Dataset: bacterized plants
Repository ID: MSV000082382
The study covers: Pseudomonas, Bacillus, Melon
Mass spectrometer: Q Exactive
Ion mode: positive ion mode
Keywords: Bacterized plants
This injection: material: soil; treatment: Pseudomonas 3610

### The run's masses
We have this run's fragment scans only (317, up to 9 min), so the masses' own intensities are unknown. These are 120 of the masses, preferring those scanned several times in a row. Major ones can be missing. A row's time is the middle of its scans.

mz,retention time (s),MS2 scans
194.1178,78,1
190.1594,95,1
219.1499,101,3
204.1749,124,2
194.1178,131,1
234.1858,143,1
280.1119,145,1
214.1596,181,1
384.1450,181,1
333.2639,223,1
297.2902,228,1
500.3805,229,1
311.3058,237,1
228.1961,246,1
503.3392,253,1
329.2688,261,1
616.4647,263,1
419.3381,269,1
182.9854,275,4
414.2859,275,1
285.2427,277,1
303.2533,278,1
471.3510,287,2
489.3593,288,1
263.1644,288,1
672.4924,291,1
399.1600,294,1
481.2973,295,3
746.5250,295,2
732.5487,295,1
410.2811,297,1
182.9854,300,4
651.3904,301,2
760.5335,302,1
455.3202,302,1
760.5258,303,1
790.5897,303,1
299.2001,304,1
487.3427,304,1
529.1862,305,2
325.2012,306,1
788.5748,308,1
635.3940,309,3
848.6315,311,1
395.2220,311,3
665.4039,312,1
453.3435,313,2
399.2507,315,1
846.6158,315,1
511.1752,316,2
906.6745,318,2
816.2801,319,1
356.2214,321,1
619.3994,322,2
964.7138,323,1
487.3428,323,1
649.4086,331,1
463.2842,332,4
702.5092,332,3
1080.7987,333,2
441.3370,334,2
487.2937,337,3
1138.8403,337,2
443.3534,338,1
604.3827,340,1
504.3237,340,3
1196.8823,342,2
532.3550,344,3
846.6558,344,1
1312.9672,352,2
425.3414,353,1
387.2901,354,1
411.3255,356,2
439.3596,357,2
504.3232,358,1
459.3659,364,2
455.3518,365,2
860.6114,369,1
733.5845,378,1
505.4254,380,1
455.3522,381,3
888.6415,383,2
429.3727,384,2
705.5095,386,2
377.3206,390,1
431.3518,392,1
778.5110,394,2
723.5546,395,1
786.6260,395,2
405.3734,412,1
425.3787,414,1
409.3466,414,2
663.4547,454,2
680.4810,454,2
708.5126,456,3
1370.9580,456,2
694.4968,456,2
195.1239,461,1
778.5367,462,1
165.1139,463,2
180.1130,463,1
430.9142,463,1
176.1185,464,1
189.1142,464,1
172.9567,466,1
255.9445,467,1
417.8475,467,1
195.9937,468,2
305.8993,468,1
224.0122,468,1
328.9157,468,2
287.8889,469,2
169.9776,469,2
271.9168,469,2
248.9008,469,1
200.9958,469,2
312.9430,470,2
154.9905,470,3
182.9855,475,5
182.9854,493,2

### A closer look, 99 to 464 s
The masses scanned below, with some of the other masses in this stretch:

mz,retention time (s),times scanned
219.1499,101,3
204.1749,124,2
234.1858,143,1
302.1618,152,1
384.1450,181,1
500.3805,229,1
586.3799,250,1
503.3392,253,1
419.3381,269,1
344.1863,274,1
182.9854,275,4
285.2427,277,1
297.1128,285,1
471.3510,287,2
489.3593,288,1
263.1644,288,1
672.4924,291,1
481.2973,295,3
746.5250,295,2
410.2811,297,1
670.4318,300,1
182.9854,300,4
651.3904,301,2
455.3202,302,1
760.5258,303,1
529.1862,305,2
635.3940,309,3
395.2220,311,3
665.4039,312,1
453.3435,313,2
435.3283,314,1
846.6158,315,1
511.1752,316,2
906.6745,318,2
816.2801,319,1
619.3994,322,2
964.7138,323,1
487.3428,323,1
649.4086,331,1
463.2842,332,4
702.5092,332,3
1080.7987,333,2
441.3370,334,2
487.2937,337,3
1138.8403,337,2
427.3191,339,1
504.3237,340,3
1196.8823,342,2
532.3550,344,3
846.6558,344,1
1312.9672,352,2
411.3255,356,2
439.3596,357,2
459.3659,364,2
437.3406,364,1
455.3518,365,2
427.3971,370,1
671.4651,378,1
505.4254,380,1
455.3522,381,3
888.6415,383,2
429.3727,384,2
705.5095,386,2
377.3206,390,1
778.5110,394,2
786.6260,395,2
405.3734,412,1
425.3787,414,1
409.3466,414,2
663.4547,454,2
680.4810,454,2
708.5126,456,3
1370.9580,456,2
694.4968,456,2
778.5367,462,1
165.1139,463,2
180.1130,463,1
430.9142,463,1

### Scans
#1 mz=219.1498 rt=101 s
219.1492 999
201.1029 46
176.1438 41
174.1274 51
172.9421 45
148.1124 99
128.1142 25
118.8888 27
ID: Ion C13H19N2O+, likely [M+H]+ of C13H18N2O; structure open. This scan alone may not settle the call. Estimated probability 0.79.
Fragment ions: 148.1124 C10H14N+ loss of C3H5NO | 174.1274 C12H16N+ loss of CH3NO | 176.1438 C12H18N+ loss of HNCO | 219.1492 precursor

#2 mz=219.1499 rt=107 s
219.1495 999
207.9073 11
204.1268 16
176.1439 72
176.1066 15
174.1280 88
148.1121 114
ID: Ion C13H19N2O+, likely [M+H]+ of C13H18N2O; structure open. Estimated probability 0.71.
Fragment ions: 148.1121 C10H14N+ loss of C3H5NO | 174.1280 C12H16N+ loss of CH3NO | 176.1066 C11H14NO+ loss of C2H5N | 176.1439 C12H18N+ loss of HNCO | 219.1495 precursor

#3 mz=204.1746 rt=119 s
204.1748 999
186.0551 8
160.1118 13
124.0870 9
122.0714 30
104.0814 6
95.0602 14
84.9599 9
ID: Composition C14H22N+; not identified further. This scan alone may not settle the call.

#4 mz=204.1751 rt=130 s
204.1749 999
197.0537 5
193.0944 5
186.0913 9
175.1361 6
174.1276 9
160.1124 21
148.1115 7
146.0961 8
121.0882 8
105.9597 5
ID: Composition C14H22N+; not identified further. Estimated probability 0.96.
Fragment ions: 146.0961 C10H12N+ loss of C4H10 | 148.1115 C10H14N+ loss of C4H8 | 160.1124 C11H14N+ loss of C3H8 | 174.1276 C12H16N+ loss of C2H6 | 204.1749 precursor

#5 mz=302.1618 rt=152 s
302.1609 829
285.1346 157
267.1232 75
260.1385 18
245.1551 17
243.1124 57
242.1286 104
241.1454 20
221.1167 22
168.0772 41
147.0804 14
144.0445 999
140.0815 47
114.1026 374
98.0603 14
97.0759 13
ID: Ion C15H20N5O2+, likely [M+H]+ of C15H19N5O2; structure open. Estimated probability 0.98. Likely class: Indoles and derivatives.
Fragment ions: 114.1026 C5H12N3+ | 140.0815 C6H10N3O+ | 144.0445 C9H6NO+ | 168.0772 C7H10N3O2+ | 242.1286 C14H16N3O+ loss of CH4N2O | 243.1124 C14H15N2O2+ loss of CH5N3 | 267.1232 C15H15N4O+ loss of H2O + NH3 | 285.1346 C15H17N4O2+ loss of NH3 | 302.1609 precursor
Structure candidates for C15H19N5O2 [M+H]+, most likely first: N=C(N)NCCCCNC(=O)C(=O)c1c[nH]c2ccccc12 (in silico) 0.19 | none of these 0.81

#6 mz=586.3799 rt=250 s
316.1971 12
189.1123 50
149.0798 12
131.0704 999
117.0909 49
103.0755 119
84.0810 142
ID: Ion C27H56NO12+, likely [M+NH4]+ of C27H52O12; structure open. Estimated probability 0.94. Likely class: Carboxylic acids and derivatives.
Fragment ions: 103.0755 C5H11O2+ | 117.0909 C6H13O2+ | 131.0704 C6H11O3+ | 189.1123 C9H17O4+

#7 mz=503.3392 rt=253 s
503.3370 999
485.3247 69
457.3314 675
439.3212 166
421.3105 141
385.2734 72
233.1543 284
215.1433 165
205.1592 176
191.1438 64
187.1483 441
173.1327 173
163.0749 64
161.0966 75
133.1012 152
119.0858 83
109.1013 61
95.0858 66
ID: Ion C30H47O6+, likely [M+H]+ of C30H46O6; structure open. Estimated probability 0.93. Likely class: Prenol lipids.
Fragment ions: 95.0858 C7H11+ | 109.1013 C8H13+ | 119.0858 C9H11+ | 133.1012 C10H13+ | 161.0966 C11H13O+ | 163.0749 C10H11O2+ | 173.1327 C13H17+ | 187.1483 C14H19+ | 191.1438 C13H19O+ | 205.1592 C14H21O+ | 215.1433 C15H19O+ | 233.1543 C15H21O2+ | 385.2734 C25H37O3+ | 421.3105 C29H41O2+ | 439.3212 C29H43O3+ loss of CH2O2 + H2O | 457.3314 C29H45O4+ loss of CH2O2 | 485.3247 C30H45O5+ loss of H2O | 503.3370 precursor

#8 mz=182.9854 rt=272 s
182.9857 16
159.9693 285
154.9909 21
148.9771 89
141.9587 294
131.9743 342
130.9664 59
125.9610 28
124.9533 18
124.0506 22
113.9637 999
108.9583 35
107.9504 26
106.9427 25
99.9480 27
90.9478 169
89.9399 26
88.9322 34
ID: Likely inorganic or metal-containing ion. Estimated probability 0.80.

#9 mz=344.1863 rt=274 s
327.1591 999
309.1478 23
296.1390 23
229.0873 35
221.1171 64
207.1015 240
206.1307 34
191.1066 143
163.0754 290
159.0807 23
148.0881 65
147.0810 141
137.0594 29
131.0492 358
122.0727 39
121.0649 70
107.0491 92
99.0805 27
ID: Ion C20H26NO4+, likely [M+NH4]+ of C20H22O4; structure open. Estimated probability 0.93.
Fragment ions: 107.0491 C7H7O+ | 121.0649 C8H9O+ | 131.0492 C9H7O+ | 147.0810 C10H11O+ | 163.0754 C10H11O2+ | 191.1066 C12H15O2+ | 207.1015 C12H15O3+ | 221.1171 C13H17O3+ | 327.1591 C20H23O4+ loss of NH3

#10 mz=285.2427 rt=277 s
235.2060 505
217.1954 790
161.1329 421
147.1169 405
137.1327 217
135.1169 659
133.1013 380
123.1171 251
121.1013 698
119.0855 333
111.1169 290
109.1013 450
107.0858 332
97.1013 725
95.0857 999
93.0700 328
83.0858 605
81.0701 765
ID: Composition C17H33O3+; not identified further. Estimated probability 1.00.
Fragment ions: 81.0701 C6H9+ | 83.0858 C6H11+ | 93.0700 C7H9+ | 95.0857 C7H11+ | 97.1013 C7H13+ | 107.0858 C8H11+ | 109.1013 C8H13+ | 111.1169 C8H15+ | 119.0855 C9H11+ | 121.1013 C9H13+ | 123.1171 C9H15+ | 133.1013 C10H13+ | 135.1169 C10H15+ | 137.1327 C10H17+ | 147.1169 C11H15+ | 217.1954 C16H25+ | 235.2060 C16H27O+

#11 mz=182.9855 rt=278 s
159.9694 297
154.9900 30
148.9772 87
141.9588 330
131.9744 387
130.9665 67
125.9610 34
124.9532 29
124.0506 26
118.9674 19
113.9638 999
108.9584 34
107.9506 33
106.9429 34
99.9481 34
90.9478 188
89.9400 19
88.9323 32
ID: Likely inorganic or metal-containing ion. Estimated probability 0.80.

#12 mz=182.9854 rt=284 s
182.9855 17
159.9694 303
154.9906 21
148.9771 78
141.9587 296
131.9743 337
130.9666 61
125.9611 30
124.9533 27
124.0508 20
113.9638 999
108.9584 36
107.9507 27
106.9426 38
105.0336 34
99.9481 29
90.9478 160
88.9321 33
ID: Likely inorganic or metal-containing ion. Estimated probability 0.80.

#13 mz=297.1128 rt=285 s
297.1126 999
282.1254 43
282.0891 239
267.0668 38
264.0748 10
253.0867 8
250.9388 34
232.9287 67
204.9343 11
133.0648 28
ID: Ion C18H17O4+, likely [M+H]+ of C18H16O4; structure open. Estimated probability 0.90.
Fragment ions: 133.0648 C9H9O+ | 267.0668 C16H11O4+ loss of C2H6 | 297.1126 precursor

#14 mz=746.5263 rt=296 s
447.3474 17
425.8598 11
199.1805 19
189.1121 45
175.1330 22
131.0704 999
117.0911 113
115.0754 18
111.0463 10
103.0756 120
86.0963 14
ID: Ion C36H76NO14+, likely [M+NH4]+ of C36H72O14; structure open. Estimated probability 0.74.
Fragment ions: 103.0756 C5H11O2+ | 117.0911 C6H13O2+ | 131.0704 C6H11O3+ | 189.1121 C9H17O4+
Structure candidates for C36H72O14 [M+NH4]+, most likely first: CC(O)COC(C)COC(C)COC(C)COC(C)COC(C)COC(C)COC(C)COC(C)COC(C)COC(C)COC(C)C(=O)O (in silico) 0.10 | CC(O)COC(C)COC(C)COC(C)COC(C)COC(C)COC(C)COC(C)COC(C)COC(C)COC(C)COCCC(=O)O 0.05 | none of these 0.85

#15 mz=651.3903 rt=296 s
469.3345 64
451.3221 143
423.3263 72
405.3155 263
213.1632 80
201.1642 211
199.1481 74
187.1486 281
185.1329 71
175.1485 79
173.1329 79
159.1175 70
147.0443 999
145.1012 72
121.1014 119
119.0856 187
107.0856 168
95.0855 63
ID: Ion C39H55O8+, likely [M+H]+ of C39H54O8; structure open. Estimated probability 0.97.
Fragment ions: 95.0855 C7H11+ | 107.0856 C8H11+ | 119.0856 C9H11+ | 121.1014 C9H13+ | 145.1012 C11H13+ | 147.0443 C9H7O2+ | 159.1175 C12H15+ | 173.1329 C13H17+ | 175.1485 C13H19+ | 185.1329 C14H17+ | 187.1486 C14H19+ | 199.1481 C15H19+ | 201.1642 C15H21+ | 213.1632 C16H21+ | 405.3155 C29H41O+ | 423.3263 C29H43O2+ | 451.3221 C30H43O3+ | 469.3345 C30H45O4+

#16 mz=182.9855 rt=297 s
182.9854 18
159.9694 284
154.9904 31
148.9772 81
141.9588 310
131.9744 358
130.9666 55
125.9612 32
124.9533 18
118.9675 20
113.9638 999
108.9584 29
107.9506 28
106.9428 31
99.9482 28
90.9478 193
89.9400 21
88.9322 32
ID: Likely inorganic or metal-containing ion. Estimated probability 0.80.

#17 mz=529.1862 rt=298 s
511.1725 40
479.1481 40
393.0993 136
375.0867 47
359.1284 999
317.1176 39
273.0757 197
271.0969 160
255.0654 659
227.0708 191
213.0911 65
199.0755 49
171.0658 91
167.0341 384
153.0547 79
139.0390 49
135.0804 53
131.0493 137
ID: Ion C31H29O8+, likely [M+H]+ of C31H28O8; structure open. Estimated probability 0.96.
Fragment ions: 131.0493 C9H7O+ | 135.0804 C9H11O+ | 139.0390 C7H7O3+ | 153.0547 C8H9O3+ | 167.0341 C8H7O4+ | 171.0658 C8H11O4+ | 199.0755 C13H11O2+ | 213.0911 C14H13O2+ | 227.0708 C14H11O3+ | 255.0654 C15H11O4+ | 271.0969 C16H15O4+ | 273.0757 C15H13O5+ | 359.1284 C23H19O4+ | 375.0867 C22H15O6+ | 393.0993 C22H17O7+ | 511.1725 C31H27O7+ loss of H2O

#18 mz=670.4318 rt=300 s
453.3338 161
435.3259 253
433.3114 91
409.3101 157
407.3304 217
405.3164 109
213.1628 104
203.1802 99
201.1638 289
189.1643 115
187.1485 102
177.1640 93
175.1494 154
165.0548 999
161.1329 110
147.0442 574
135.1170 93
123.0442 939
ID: Ion C39H60NO8+, likely [M+NH4]+ of C39H56O8; structure open. Estimated probability 0.95.
Fragment ions: 123.0442 C7H7O2+ | 135.1170 C10H15+ | 147.0442 C9H7O2+ | 161.1329 C12H17+ | 165.0548 C9H9O3+ | 175.1494 C13H19+ | 177.1640 C13H21+ | 187.1485 C14H19+ | 189.1643 C14H21+ | 201.1638 C15H21+ | 203.1802 C15H23+ | 213.1628 C16H21+ | 405.3164 C29H41O+ | 407.3304 C29H43O+ | 409.3101 C28H41O2+ | 433.3114 C30H41O2+ | 435.3259 C30H43O2+ | 453.3338 C30H45O3+

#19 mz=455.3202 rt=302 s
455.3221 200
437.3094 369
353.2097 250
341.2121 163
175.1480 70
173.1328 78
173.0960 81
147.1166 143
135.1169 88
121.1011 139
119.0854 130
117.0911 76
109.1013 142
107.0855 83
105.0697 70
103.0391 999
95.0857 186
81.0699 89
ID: Composition C29H43O4+; not identified further. Estimated probability 0.99.
Fragment ions: 81.0699 C6H9+ | 95.0857 C7H11+ | 103.0391 C4H7O3+ | 105.0697 C8H9+ | 107.0855 C8H11+ | 109.1013 C8H13+ | 117.0911 C6H13O2+ | 119.0854 C9H11+ | 121.1011 C9H13+ | 135.1169 C10H15+ | 147.1166 C11H15+ | 173.0960 C12H13O+ | 173.1328 C13H17+ | 175.1480 C13H19+ | 341.2121 C22H29O3+ | 353.2097 C23H29O3+

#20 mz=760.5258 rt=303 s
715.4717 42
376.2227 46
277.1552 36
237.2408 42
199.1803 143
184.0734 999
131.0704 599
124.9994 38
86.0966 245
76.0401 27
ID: Ion formula probably C42H76NNaO7P+. Estimated probability 0.76. Likely class: Glycerophospholipids. This scan alone may not settle the call.
Fragment ions: 86.0966 C5H12N+ | 131.0704 C6H11O3+ | 715.4717 C40H69NaO7P+ loss of C2H7N

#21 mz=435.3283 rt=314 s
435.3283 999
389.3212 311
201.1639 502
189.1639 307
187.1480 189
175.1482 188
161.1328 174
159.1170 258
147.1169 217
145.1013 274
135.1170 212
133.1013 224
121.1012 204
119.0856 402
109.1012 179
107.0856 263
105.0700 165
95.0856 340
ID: Composition C30H43O2+; not identified further. Estimated probability 1.00.
Fragment ions: 95.0856 C7H11+ | 105.0700 C8H9+ | 107.0856 C8H11+ | 109.1012 C8H13+ | 119.0856 C9H11+ | 121.1012 C9H13+ | 133.1013 C10H13+ | 135.1170 C10H15+ | 145.1013 C11H13+ | 147.1169 C11H15+ | 159.1170 C12H15+ | 161.1328 C12H17+ | 175.1482 C13H19+ | 187.1480 C14H19+ | 189.1639 C14H21+ | 201.1639 C15H21+ | 389.3212 C29H41+ loss of CH2O2 | 435.3283 precursor

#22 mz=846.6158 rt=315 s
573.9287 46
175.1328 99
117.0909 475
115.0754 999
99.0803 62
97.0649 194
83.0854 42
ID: Ion formula probably C42H88NO15+. Estimated probability 0.65.
Fragment ions: 83.0854 C6H11+ | 97.0649 C6H9O+ | 99.0803 C6H11O+ | 115.0754 C6H11O2+ | 117.0909 C6H13O2+ | 175.1328 C9H19O3+
Structure candidates for C42H84O15 [M+NH4]+, most likely first: CC(O)COC(C)COC(C)COC(C)COC(C)COC(C)COC(C)COC(C)COC(C)COC(C)COC(C)COC(C)COC(C)COCC1CO1 (in silico) 0.15 | none of these 0.85

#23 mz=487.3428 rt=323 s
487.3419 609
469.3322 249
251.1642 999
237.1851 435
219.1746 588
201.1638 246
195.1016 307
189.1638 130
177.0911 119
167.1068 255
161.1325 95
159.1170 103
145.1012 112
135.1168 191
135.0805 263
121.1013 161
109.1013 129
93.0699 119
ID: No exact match. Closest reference: Asiatic Acid, CC1CCC2(C(=O)O)CCC3(C)C(=CCC4C5(C)CC(O)C(O)C(C)(CO)C5CCC43C)C2C1C ([M+H-H2O]+ 471.3469), shifted by +15.9949 (+O). That gives C30H47O5+. Suggests an extra oxygen (hydroxylated or oxidized form). The scaffold is a hypothesis.
Fragment ions: 93.0699 C7H9+ | 109.1013 C8H13+ | 121.1013 C9H13+ | 135.0805 C9H11O+ | 135.1168 C10H15+ | 145.1012 C11H13+ | 159.1170 C12H15+ | 161.1325 C12H17+ | 167.1068 C10H15O2+ | 177.0911 C11H13O2+ | 189.1638 C14H21+ | 195.1016 C11H15O3+ | 201.1638 C15H21+ | 219.1746 C15H23O+ | 251.1642 C15H23O3+ | 469.3322 C30H45O4+ loss of H2O | 487.3419 precursor

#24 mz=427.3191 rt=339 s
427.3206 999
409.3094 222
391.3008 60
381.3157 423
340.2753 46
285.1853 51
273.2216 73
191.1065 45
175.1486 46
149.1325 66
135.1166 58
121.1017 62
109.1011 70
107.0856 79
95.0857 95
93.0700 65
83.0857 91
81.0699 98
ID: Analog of Ursolic acid (CC1CCC2(C(=O)O)CCC3(C)C(=CCC4C5(C)CCC(O)C(C)(C)C5CCC43C)C2C1C); mass difference -30.0470, -C2H6. So [M+H]+ of C28H42O3. The scaffold is a hypothesis.
Fragment ions: 81.0699 C6H9+ | 83.0857 C6H11+ | 93.0700 C7H9+ | 95.0857 C7H11+ | 107.0856 C8H11+ | 109.1011 C8H13+ | 121.1017 C9H13+ | 135.1166 C10H15+ | 149.1325 C11H17+ | 175.1486 C13H19+ | 381.3157 C27H41O+ loss of CH2O2 | 409.3094 C28H41O2+ loss of H2O | 427.3206 precursor

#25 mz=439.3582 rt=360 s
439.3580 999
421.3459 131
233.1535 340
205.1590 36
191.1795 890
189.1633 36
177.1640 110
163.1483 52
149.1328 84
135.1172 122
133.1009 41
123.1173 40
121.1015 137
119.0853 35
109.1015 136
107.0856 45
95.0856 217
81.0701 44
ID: Composition C30H47O2+; not identified further. Estimated probability 1.00. Likely class: Prenol lipids.
Fragment ions: 81.0701 C6H9+ | 95.0856 C7H11+ | 107.0856 C8H11+ | 109.1015 C8H13+ | 121.1015 C9H13+ | 123.1173 C9H15+ | 133.1009 C10H13+ | 135.1172 C10H15+ | 149.1328 C11H17+ | 163.1483 C12H19+ | 177.1640 C13H21+ | 189.1633 C14H21+ | 191.1795 C14H23+ | 205.1590 C14H21O+ | 233.1535 C15H21O2+ | 421.3459 C30H45O+ loss of H2O | 439.3580 precursor

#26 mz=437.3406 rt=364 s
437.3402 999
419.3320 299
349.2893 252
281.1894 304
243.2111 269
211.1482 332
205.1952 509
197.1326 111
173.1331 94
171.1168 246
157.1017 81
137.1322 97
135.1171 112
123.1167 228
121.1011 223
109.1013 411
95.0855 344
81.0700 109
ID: Ion formula probably C30H45O2+. Estimated probability 0.65.
Fragment ions: 81.0700 C6H9+ | 95.0855 C7H11+ | 109.1013 C8H13+ | 121.1011 C9H13+ | 123.1167 C9H15+ | 135.1171 C10H15+ | 137.1322 C10H17+ | 157.1017 C12H13+ | 171.1168 C13H15+ | 173.1331 C13H17+ | 197.1326 C15H17+ | 205.1952 C15H25+ | 211.1482 C16H19+ | 243.2111 C18H27+ | 281.1894 C20H25O+ | 349.2893 C26H37+ loss of C4H8O2 | 419.3320 C30H43O+ loss of H2O | 437.3402 precursor

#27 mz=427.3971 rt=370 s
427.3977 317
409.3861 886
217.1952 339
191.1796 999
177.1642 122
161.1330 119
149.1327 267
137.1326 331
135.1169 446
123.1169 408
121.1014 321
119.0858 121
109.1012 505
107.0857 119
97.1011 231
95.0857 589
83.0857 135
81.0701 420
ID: Ion C30H51O+, likely [M+H]+ of C30H50O; structure open. Estimated probability 0.97.
Fragment ions: 81.0701 C6H9+ | 83.0857 C6H11+ | 95.0857 C7H11+ | 97.1011 C7H13+ | 107.0857 C8H11+ | 109.1012 C8H13+ | 119.0858 C9H11+ | 121.1014 C9H13+ | 123.1169 C9H15+ | 135.1169 C10H15+ | 137.1326 C10H17+ | 149.1327 C11H17+ | 161.1330 C12H17+ | 177.1642 C13H21+ | 191.1796 C14H23+ | 217.1952 C16H25+ | 409.3861 C30H49+ loss of H2O | 427.3977 precursor

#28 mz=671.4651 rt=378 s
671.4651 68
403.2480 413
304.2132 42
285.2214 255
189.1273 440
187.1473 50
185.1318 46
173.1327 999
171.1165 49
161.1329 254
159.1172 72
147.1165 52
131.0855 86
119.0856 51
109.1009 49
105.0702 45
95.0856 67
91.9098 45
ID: Small ions: 173.1327 C13H17+, 161.1329 C12H17+, 159.1172 C12H15+, 131.0855 C10H11+, 119.0856 C9H11+, 95.0856 C7H11+. Candidate ion formulas, none certain: C37H68O8P+ 0.39. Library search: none.

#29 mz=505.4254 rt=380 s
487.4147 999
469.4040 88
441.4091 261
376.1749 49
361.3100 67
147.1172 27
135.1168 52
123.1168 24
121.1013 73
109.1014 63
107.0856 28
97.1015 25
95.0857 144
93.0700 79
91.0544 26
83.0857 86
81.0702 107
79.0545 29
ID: Ion formula probably C32H57O4+. Estimated probability 0.58.
Fragment ions: 81.0702 C6H9+ | 83.0857 C6H11+ | 93.0700 C7H9+ | 95.0857 C7H11+ | 109.1014 C8H13+ | 121.1013 C9H13+ | 135.1168 C10H15+ | 361.3100 C24H41O2+ | 441.4091 C31H53O+ loss of CH2O2 + H2O | 469.4040 C32H53O2+ loss of 2 H2O | 487.4147 C32H55O3+ loss of H2O

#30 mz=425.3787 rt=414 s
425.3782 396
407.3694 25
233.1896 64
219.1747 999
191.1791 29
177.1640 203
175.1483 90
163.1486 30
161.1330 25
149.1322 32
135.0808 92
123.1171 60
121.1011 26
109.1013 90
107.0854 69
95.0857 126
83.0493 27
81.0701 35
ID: Composition C30H49O+; not identified further. Estimated probability 1.00. Likely class: Prenol lipids.
Fragment ions: 95.0857 C7H11+ | 107.0854 C8H11+ | 109.1013 C8H13+ | 123.1171 C9H15+ | 135.0808 C9H11O+ | 175.1483 C13H19+ | 177.1640 C13H21+ | 219.1747 C15H23O+ | 233.1896 C16H25O+ | 425.3782 precursor

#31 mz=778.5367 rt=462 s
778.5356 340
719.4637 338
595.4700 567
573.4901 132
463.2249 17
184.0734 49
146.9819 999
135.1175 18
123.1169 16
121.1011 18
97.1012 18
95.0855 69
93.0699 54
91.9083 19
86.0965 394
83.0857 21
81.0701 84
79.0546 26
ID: Ion C42H78NNaO8P+, likely [M+Na]+ of C42H78NO8P; structure open. Estimated probability 0.95. Likely class: Glycerophospholipids.
Fragment ions: 81.0701 C6H9+ | 86.0965 C5H12N+ | 93.0699 C7H9+ | 95.0855 C7H11+ | 146.9819 C2H5NaO4P+ | 719.4637 C39H69NaO8P+ loss of C3H9N | 778.5356 precursor

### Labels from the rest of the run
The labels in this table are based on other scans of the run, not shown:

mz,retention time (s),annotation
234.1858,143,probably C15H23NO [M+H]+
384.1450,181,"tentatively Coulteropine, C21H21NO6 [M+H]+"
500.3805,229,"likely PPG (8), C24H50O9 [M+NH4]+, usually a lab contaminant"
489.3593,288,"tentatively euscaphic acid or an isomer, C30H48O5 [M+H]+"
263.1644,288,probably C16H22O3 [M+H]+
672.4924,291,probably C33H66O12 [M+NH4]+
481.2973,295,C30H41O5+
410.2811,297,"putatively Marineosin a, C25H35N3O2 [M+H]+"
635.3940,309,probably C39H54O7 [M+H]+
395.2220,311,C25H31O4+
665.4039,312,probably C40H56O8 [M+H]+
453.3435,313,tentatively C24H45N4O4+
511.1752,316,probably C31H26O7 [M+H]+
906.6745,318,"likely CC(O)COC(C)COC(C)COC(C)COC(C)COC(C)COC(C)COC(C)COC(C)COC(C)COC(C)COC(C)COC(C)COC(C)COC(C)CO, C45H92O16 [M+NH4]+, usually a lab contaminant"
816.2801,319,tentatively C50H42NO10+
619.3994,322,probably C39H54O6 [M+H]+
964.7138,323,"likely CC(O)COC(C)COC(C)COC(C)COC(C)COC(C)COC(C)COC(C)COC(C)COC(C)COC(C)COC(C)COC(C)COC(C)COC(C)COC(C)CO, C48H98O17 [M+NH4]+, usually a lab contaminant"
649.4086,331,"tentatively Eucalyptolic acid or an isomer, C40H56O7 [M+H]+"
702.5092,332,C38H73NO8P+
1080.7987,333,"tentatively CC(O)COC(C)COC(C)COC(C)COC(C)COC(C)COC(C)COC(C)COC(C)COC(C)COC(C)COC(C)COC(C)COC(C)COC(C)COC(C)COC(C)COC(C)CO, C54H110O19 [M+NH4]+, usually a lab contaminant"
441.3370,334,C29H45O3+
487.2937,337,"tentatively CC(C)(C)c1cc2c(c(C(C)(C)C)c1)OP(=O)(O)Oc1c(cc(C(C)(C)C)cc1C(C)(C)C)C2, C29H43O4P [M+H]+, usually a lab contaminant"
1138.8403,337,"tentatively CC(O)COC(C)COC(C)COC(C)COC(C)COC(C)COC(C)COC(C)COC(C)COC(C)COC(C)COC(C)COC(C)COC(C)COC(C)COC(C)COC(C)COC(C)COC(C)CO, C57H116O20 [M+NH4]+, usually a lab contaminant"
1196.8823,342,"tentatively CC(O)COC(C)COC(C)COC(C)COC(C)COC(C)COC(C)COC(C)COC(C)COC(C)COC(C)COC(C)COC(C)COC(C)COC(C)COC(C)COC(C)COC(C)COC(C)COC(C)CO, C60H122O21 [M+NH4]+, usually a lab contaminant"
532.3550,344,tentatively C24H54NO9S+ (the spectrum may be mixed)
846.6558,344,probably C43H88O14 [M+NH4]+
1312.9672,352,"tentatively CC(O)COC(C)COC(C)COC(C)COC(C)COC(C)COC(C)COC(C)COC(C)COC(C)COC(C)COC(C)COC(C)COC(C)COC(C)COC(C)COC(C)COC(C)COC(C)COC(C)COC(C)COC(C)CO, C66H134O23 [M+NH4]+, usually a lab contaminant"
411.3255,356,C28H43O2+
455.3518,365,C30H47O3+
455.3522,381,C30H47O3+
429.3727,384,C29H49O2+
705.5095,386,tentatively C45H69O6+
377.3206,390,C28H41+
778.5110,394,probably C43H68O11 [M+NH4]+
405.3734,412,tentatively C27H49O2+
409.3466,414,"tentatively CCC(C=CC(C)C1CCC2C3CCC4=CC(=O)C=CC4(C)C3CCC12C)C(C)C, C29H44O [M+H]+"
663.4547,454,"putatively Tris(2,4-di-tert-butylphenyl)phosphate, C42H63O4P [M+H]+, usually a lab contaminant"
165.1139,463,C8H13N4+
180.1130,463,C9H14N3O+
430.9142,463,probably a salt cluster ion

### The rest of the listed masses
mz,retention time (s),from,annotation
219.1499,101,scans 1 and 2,probably C13H18N2O [M+H]+
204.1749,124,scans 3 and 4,probably C14H22N+
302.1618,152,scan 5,probably C15H19N5O2 [M+H]+
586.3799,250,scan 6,probably C27H52O12 [M+NH4]+
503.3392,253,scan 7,probably C30H46O6 [M+H]+
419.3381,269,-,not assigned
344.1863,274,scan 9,probably C20H22O4 [M+NH4]+
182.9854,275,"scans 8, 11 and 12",probably an inorganic or metal-containing ion
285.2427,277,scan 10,C17H33O3+
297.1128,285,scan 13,probably C18H16O4 [M+H]+
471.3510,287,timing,probably [M+H-H2O]+ of the molecule that gives 489.3593 (tentatively euscaphic acid or an isomer)
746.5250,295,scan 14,probably C36H72O14 [M+NH4]+
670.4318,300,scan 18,probably C39H56O8 [M+NH4]+
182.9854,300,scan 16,probably an inorganic or metal-containing ion
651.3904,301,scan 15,probably C39H54O8 [M+H]+
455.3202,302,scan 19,C29H43O4+
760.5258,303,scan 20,tentatively C42H76NNaO7P+
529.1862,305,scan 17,probably C31H28O8 [M+H]+
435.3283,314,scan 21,C30H43O2+
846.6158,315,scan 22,tentatively C42H88NO15+
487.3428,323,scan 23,C30H47O5+
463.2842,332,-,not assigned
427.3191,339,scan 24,probably C28H42O3 [M+H]+
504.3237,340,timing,"probably [M+NH4]+ of the molecule that gives 487.2937 (C29H43O4P), usually a lab contaminant"
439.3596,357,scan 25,C30H47O2+
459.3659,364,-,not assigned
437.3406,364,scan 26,tentatively C30H45O2+
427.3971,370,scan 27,probably C30H50O [M+H]+
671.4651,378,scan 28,not assigned
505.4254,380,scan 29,tentatively C32H57O4+
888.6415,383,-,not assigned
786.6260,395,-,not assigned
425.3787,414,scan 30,C30H49O+
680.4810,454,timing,"probably [M+NH4]+ of the molecule that gives 663.4547 (putatively Tris(2,4-di-tert-butylphenyl)phosphate), usually a lab contaminant"
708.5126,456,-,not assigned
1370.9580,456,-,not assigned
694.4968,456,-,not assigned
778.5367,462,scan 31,probably C42H78NO8P [M+Na]+

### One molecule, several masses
- At 288 s, 2 masses probably come from one molecule, tentatively euscaphic acid or an isomer (C30H48O5): 489.3593 [M+H]+ and 471.3510 [M+H-H2O]+.
- At 337 s, 2 masses probably come from one molecule, tentatively CC(C)(C)c1cc2c(c(C(C)(C)C)c1)OP(=O)(O)Oc1c(cc(C(C)(C)C)cc1C(C)(C)C)C2 (C29H43O4P), usually a lab contaminant: 487.2937 [M+H]+ and 504.3237 [M+NH4]+.
- At 454 s, 2 masses probably come from one molecule, putatively Tris(2,4-di-tert-butylphenyl)phosphate (C42H63O4P), usually a lab contaminant: 663.4547 [M+H]+ and 680.4810 [M+NH4]+.